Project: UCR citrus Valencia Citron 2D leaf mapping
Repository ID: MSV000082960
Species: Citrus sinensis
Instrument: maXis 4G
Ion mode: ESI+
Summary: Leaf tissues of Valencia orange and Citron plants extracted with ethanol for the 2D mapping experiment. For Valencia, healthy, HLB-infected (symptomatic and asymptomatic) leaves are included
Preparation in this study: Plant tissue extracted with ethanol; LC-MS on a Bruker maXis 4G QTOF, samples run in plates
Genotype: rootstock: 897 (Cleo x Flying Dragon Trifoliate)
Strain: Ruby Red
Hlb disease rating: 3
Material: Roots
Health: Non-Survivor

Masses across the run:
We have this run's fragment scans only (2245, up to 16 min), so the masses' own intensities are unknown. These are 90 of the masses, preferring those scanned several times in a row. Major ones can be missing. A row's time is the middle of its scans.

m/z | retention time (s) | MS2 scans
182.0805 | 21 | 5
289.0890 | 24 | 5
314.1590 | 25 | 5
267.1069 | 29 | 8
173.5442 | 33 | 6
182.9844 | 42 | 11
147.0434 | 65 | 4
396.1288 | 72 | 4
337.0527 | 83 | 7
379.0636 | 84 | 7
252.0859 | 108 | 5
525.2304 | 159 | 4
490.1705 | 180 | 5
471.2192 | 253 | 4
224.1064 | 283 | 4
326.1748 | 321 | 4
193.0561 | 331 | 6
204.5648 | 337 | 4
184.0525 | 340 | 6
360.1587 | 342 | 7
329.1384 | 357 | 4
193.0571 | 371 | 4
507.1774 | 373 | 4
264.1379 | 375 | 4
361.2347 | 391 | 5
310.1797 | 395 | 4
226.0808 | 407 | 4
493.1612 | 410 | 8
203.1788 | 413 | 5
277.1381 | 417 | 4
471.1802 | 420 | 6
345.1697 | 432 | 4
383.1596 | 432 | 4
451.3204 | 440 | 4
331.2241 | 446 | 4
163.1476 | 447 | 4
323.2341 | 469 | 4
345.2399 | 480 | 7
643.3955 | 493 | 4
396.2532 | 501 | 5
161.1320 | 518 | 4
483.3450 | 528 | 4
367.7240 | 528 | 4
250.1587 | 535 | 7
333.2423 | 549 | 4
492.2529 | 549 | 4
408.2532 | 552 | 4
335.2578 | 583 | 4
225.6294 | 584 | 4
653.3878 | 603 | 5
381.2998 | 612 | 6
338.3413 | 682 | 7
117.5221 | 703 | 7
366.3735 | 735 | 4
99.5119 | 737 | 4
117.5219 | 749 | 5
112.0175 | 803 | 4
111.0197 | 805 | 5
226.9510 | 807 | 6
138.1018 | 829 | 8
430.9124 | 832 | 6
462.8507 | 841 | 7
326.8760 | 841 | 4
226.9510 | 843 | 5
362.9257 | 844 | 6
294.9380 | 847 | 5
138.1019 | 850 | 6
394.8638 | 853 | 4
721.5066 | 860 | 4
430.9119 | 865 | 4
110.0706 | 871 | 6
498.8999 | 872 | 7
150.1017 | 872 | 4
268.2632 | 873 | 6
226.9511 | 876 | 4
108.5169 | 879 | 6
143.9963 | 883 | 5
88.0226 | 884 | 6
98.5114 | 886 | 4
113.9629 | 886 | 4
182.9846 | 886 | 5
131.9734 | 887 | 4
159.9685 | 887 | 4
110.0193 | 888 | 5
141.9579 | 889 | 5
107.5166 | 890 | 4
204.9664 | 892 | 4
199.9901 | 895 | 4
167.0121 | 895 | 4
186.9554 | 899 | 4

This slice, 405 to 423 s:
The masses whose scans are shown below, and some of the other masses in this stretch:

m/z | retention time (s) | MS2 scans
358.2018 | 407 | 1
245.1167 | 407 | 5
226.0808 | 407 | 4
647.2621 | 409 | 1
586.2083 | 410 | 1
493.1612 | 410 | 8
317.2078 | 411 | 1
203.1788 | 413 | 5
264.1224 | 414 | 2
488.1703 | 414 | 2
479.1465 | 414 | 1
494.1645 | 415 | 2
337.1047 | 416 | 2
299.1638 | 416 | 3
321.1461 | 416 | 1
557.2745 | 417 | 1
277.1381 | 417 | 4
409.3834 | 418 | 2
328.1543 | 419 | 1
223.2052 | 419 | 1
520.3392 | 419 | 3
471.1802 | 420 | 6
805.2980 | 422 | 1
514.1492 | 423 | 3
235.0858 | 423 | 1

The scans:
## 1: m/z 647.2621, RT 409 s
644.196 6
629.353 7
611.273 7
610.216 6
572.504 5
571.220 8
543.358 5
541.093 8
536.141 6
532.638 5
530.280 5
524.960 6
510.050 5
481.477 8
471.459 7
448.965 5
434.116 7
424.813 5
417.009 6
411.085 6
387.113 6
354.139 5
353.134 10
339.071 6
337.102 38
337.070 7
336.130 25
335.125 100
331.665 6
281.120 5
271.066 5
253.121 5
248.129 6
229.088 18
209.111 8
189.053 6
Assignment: Composition C38H40NaO8+; not identified further. A better scan would help confirm this.
Peak assignments: 281.120 C11H21O8+

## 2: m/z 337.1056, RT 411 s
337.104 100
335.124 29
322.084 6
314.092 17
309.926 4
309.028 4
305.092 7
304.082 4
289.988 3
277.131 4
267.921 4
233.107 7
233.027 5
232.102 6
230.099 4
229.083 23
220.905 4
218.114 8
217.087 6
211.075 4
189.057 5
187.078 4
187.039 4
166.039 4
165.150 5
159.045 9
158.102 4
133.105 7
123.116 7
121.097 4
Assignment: Best ion formula, uncertain: C20H17O5+. A better scan would help confirm this.

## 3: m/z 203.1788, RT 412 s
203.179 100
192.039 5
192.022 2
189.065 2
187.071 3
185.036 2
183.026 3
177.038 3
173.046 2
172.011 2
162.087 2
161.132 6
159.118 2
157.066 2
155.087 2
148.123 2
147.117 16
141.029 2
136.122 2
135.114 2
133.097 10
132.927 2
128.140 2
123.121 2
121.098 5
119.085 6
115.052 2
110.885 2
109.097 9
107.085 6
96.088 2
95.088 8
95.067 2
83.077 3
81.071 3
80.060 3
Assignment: Composition C15H23+; not identified further.

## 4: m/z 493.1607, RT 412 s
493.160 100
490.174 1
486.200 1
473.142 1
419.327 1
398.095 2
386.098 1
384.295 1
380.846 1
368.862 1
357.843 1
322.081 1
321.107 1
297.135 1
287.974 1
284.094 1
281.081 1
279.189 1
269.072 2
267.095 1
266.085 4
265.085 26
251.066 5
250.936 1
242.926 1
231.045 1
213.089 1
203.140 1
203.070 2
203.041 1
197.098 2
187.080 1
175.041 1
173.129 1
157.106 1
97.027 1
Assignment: Ion C29H26NaO6+, likely [M+Na]+ of C29H26O6; structure open. A better scan would help confirm this.
Peak assignments: 203.070 C12H11O3+; 251.066 C14H12NaO3+; 321.107 C18H18NaO4+; 493.160 precursor

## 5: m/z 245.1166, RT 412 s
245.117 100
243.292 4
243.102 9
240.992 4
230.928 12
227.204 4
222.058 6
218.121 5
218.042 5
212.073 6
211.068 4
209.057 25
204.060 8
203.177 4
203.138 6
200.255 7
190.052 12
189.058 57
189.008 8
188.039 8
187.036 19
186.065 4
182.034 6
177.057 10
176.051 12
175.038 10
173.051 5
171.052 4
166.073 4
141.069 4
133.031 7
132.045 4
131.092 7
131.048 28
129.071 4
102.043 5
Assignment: Best ion formula, uncertain: C15H17O3+.

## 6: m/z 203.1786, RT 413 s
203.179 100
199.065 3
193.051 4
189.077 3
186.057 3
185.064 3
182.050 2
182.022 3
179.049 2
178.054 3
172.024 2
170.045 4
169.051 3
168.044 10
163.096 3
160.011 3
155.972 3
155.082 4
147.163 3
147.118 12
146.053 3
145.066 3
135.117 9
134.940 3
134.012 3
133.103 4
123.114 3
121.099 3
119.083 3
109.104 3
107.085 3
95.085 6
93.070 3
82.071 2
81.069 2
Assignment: Best ion formula, uncertain: C15H23+.

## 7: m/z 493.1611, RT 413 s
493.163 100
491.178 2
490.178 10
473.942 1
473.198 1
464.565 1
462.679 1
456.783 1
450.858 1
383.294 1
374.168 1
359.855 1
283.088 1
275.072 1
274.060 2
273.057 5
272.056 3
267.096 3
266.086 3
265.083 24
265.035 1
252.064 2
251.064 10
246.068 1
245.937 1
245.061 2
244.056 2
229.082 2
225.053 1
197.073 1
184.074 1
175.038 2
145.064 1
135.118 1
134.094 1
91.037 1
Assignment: Best ion formula, uncertain: C29H26NaO6+. A better scan would help confirm this.

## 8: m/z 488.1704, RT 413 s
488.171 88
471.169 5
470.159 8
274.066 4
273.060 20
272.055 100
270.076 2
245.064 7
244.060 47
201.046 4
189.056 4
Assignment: Formula candidates: C23H31NNaO7S+ 0.28; C25H30NO7S+ 0.13.

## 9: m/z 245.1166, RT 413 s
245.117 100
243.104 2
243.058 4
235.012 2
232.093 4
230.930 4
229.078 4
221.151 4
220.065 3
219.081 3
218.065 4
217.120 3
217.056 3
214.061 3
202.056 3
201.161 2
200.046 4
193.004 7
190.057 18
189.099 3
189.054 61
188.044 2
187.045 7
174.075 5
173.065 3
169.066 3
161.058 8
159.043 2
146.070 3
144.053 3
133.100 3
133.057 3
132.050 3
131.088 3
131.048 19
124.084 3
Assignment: Tentatively Osthole, COc1ccc2ccc(=O)oc2c1CC=C(C)C (C15H16O3, [M+H]+).
Chance of each structure: Osthole, COc1ccc2ccc(=O)oc2c1CC=C(C)C as [M+H]+, p=56%; 7-methoxy-8-(3-methylbut-3-enyl)chromen-2-one, C=C(C)CCc1c(OC)ccc2ccc(=O)oc12 as [M+H]+, p=6%; 7-methoxy-8-pent-2-enylchromen-2-one, CCC=CCc1c(OC)ccc2ccc(=O)oc12 as [M+H]+, p=5%; Osthol, COc1ccc2ccc(=O)oc2c1CCC(C)(C)O as [M+H-H2O]+, p=4%; none of these, p=29%
Peak assignments: 131.048 C9H7O+; 133.100 C10H13+; 161.058 C10H9O2+ loss of C5H8O; 189.054 C11H9O3+ loss of C4H8; 217.120 C14H17O2+ loss of CO; 245.117 precursor

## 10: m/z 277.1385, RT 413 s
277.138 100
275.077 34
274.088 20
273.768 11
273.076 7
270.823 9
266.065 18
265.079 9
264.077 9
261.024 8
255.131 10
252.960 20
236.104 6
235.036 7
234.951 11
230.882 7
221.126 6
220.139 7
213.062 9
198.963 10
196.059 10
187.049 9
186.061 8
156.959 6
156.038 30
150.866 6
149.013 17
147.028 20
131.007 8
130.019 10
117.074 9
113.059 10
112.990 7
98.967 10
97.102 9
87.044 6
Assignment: Fragments with one fitting formula: 97.102 C7H13+, 87.044 C4H7O2+.

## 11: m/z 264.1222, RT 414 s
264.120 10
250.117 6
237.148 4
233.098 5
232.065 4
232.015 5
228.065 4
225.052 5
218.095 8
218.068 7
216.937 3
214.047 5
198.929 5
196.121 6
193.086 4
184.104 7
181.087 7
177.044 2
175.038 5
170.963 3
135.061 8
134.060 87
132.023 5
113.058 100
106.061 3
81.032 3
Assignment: Ion C14H18NO4+, likely [M+H]+ of C14H17NO4; structure open. A better scan would help confirm this.
Peak assignments: 113.058 C6H9O2+; 134.060 C8H8NO+; 175.038 C10H7O3+ loss of C4H11NO; 181.087 C10H13O3+ loss of C4H5NO; 264.120 precursor

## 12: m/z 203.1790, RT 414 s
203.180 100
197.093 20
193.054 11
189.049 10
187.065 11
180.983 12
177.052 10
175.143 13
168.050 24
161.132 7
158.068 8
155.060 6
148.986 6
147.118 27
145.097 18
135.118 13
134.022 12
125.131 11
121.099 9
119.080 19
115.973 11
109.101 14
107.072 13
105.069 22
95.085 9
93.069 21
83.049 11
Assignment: Composition C15H23+; not identified further.

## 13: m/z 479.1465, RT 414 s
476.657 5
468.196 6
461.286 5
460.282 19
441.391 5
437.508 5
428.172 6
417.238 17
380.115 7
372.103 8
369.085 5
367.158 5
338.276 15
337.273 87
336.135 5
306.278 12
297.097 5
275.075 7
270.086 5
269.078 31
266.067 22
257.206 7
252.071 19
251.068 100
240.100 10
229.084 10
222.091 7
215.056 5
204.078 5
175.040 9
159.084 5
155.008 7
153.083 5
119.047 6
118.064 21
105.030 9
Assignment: Composition C28H24NaO6+; not identified further. A better scan would help confirm this.

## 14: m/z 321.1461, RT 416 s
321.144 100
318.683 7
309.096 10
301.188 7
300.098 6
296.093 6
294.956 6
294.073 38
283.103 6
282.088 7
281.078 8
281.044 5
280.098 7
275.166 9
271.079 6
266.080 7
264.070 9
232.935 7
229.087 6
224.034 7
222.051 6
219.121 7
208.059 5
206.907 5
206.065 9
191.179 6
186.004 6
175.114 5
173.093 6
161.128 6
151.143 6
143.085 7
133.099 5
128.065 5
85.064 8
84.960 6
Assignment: Composition C19H22NaO3+; not identified further. This ion alone may not settle the call.

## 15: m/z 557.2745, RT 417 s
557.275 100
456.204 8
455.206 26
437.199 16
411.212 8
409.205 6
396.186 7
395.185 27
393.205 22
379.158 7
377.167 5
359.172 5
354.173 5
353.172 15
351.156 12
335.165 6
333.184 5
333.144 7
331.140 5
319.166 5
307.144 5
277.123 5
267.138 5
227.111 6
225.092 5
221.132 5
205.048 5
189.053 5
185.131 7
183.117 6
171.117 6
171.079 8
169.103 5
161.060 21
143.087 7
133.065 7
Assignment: Best ion formula, uncertain: C31H41O9+.
Peak assignments: 133.065 C9H9O+; 161.060 C10H9O2+; 171.079 C12H11O+; 171.117 C13H15+; 183.117 C14H15+; 185.131 C14H17+; 189.053 C11H9O3+; 205.048 C11H9O4+; 221.132 C17H17+; 225.092 C15H13O2+; 227.111 C8H19O7+; 267.138 C18H19O2+; 277.123 C19H17O2+; 319.166 C22H23O2+; 331.140 C15H23O8+; 333.184 C23H25O2+; 335.165 C22H23O3+; 351.156 C22H23O4+; 353.172 C22H25O4+; 359.172 C17H27O8+; 393.205 C25H29O4+; 395.185 C24H27O5+; 411.212 C25H31O5+; 455.206 C26H31O7+; 557.275 precursor

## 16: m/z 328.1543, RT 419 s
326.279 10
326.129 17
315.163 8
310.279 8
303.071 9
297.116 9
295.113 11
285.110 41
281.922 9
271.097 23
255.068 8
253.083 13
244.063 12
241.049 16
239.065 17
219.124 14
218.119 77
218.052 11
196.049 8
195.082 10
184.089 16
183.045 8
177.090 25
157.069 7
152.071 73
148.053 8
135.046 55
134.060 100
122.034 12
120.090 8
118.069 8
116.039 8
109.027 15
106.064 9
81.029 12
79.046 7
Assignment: Ion C19H22NO4+, likely [M+H]+ of C19H21NO4; structure open.
Peak assignments: 106.064 C7H8N+; 109.027 C6H5O2+; 134.060 C8H8NO+; 152.071 C8H10NO2+; 177.090 C11H13O2+; 183.045 C12H7O2+; 195.082 C14H11O+; 218.119 C13H16NO2+; 241.049 C14H9O4+ loss of C5H13N; 253.083 C16H13O3+ loss of C3H9NO; 271.097 C16H15O4+ loss of C3H7N; 285.110 C17H17O4+ loss of C2H5N

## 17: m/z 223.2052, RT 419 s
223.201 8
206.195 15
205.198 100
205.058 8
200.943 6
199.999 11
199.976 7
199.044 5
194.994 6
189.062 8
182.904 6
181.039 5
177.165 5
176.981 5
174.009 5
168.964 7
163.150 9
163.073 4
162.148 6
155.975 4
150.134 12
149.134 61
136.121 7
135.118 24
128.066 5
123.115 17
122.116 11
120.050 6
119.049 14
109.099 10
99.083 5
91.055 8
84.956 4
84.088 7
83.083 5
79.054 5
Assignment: Composition C15H27O+; not identified further. A better scan would help confirm this.

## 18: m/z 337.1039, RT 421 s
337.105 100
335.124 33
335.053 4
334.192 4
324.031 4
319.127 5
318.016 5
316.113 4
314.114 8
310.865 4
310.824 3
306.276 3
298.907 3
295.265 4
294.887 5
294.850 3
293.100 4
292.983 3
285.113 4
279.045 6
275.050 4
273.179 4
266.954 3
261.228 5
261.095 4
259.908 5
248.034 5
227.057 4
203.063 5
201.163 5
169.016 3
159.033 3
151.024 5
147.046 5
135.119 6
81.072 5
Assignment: Best ion formula, uncertain: C20H17O5+. A better scan would help confirm this.

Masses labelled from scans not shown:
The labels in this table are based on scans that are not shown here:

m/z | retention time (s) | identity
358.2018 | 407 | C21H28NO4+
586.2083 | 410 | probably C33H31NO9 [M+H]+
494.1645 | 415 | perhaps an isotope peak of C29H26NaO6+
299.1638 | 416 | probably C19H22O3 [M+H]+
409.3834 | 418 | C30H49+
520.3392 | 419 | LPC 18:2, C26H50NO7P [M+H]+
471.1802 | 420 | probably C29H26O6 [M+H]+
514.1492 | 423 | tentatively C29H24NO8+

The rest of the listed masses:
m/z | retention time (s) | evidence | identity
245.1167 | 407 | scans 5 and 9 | tentatively Osthole, C15H16O3 [M+H]+
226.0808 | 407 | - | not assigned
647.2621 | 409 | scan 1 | probably C38H40NaO8+
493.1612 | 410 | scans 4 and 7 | probably C29H26O6 [M+Na]+
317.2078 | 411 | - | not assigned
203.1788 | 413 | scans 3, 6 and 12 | probably C15H23+
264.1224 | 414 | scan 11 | probably C14H17NO4 [M+H]+
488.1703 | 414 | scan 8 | not assigned
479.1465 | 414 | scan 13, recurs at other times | probably C28H24NaO6+ (perhaps background, or a peak's tail)
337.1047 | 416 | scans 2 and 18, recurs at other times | tentatively C20H17O5+ (perhaps background, or a peak's tail)
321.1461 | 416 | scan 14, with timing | probably [M+Na]+ of the molecule that gives 299.1638 (C19H22O3)
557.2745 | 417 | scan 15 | tentatively C31H41O9+
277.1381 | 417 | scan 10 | not assigned
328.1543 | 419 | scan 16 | probably C19H21NO4 [M+H]+
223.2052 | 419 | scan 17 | probably C15H27O+
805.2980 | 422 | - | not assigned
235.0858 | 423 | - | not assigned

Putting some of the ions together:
- At 416 s, 2 masses probably come from one molecule, C19H22O3: 299.1638 [M+H]+ and 321.1461 [M+Na]+.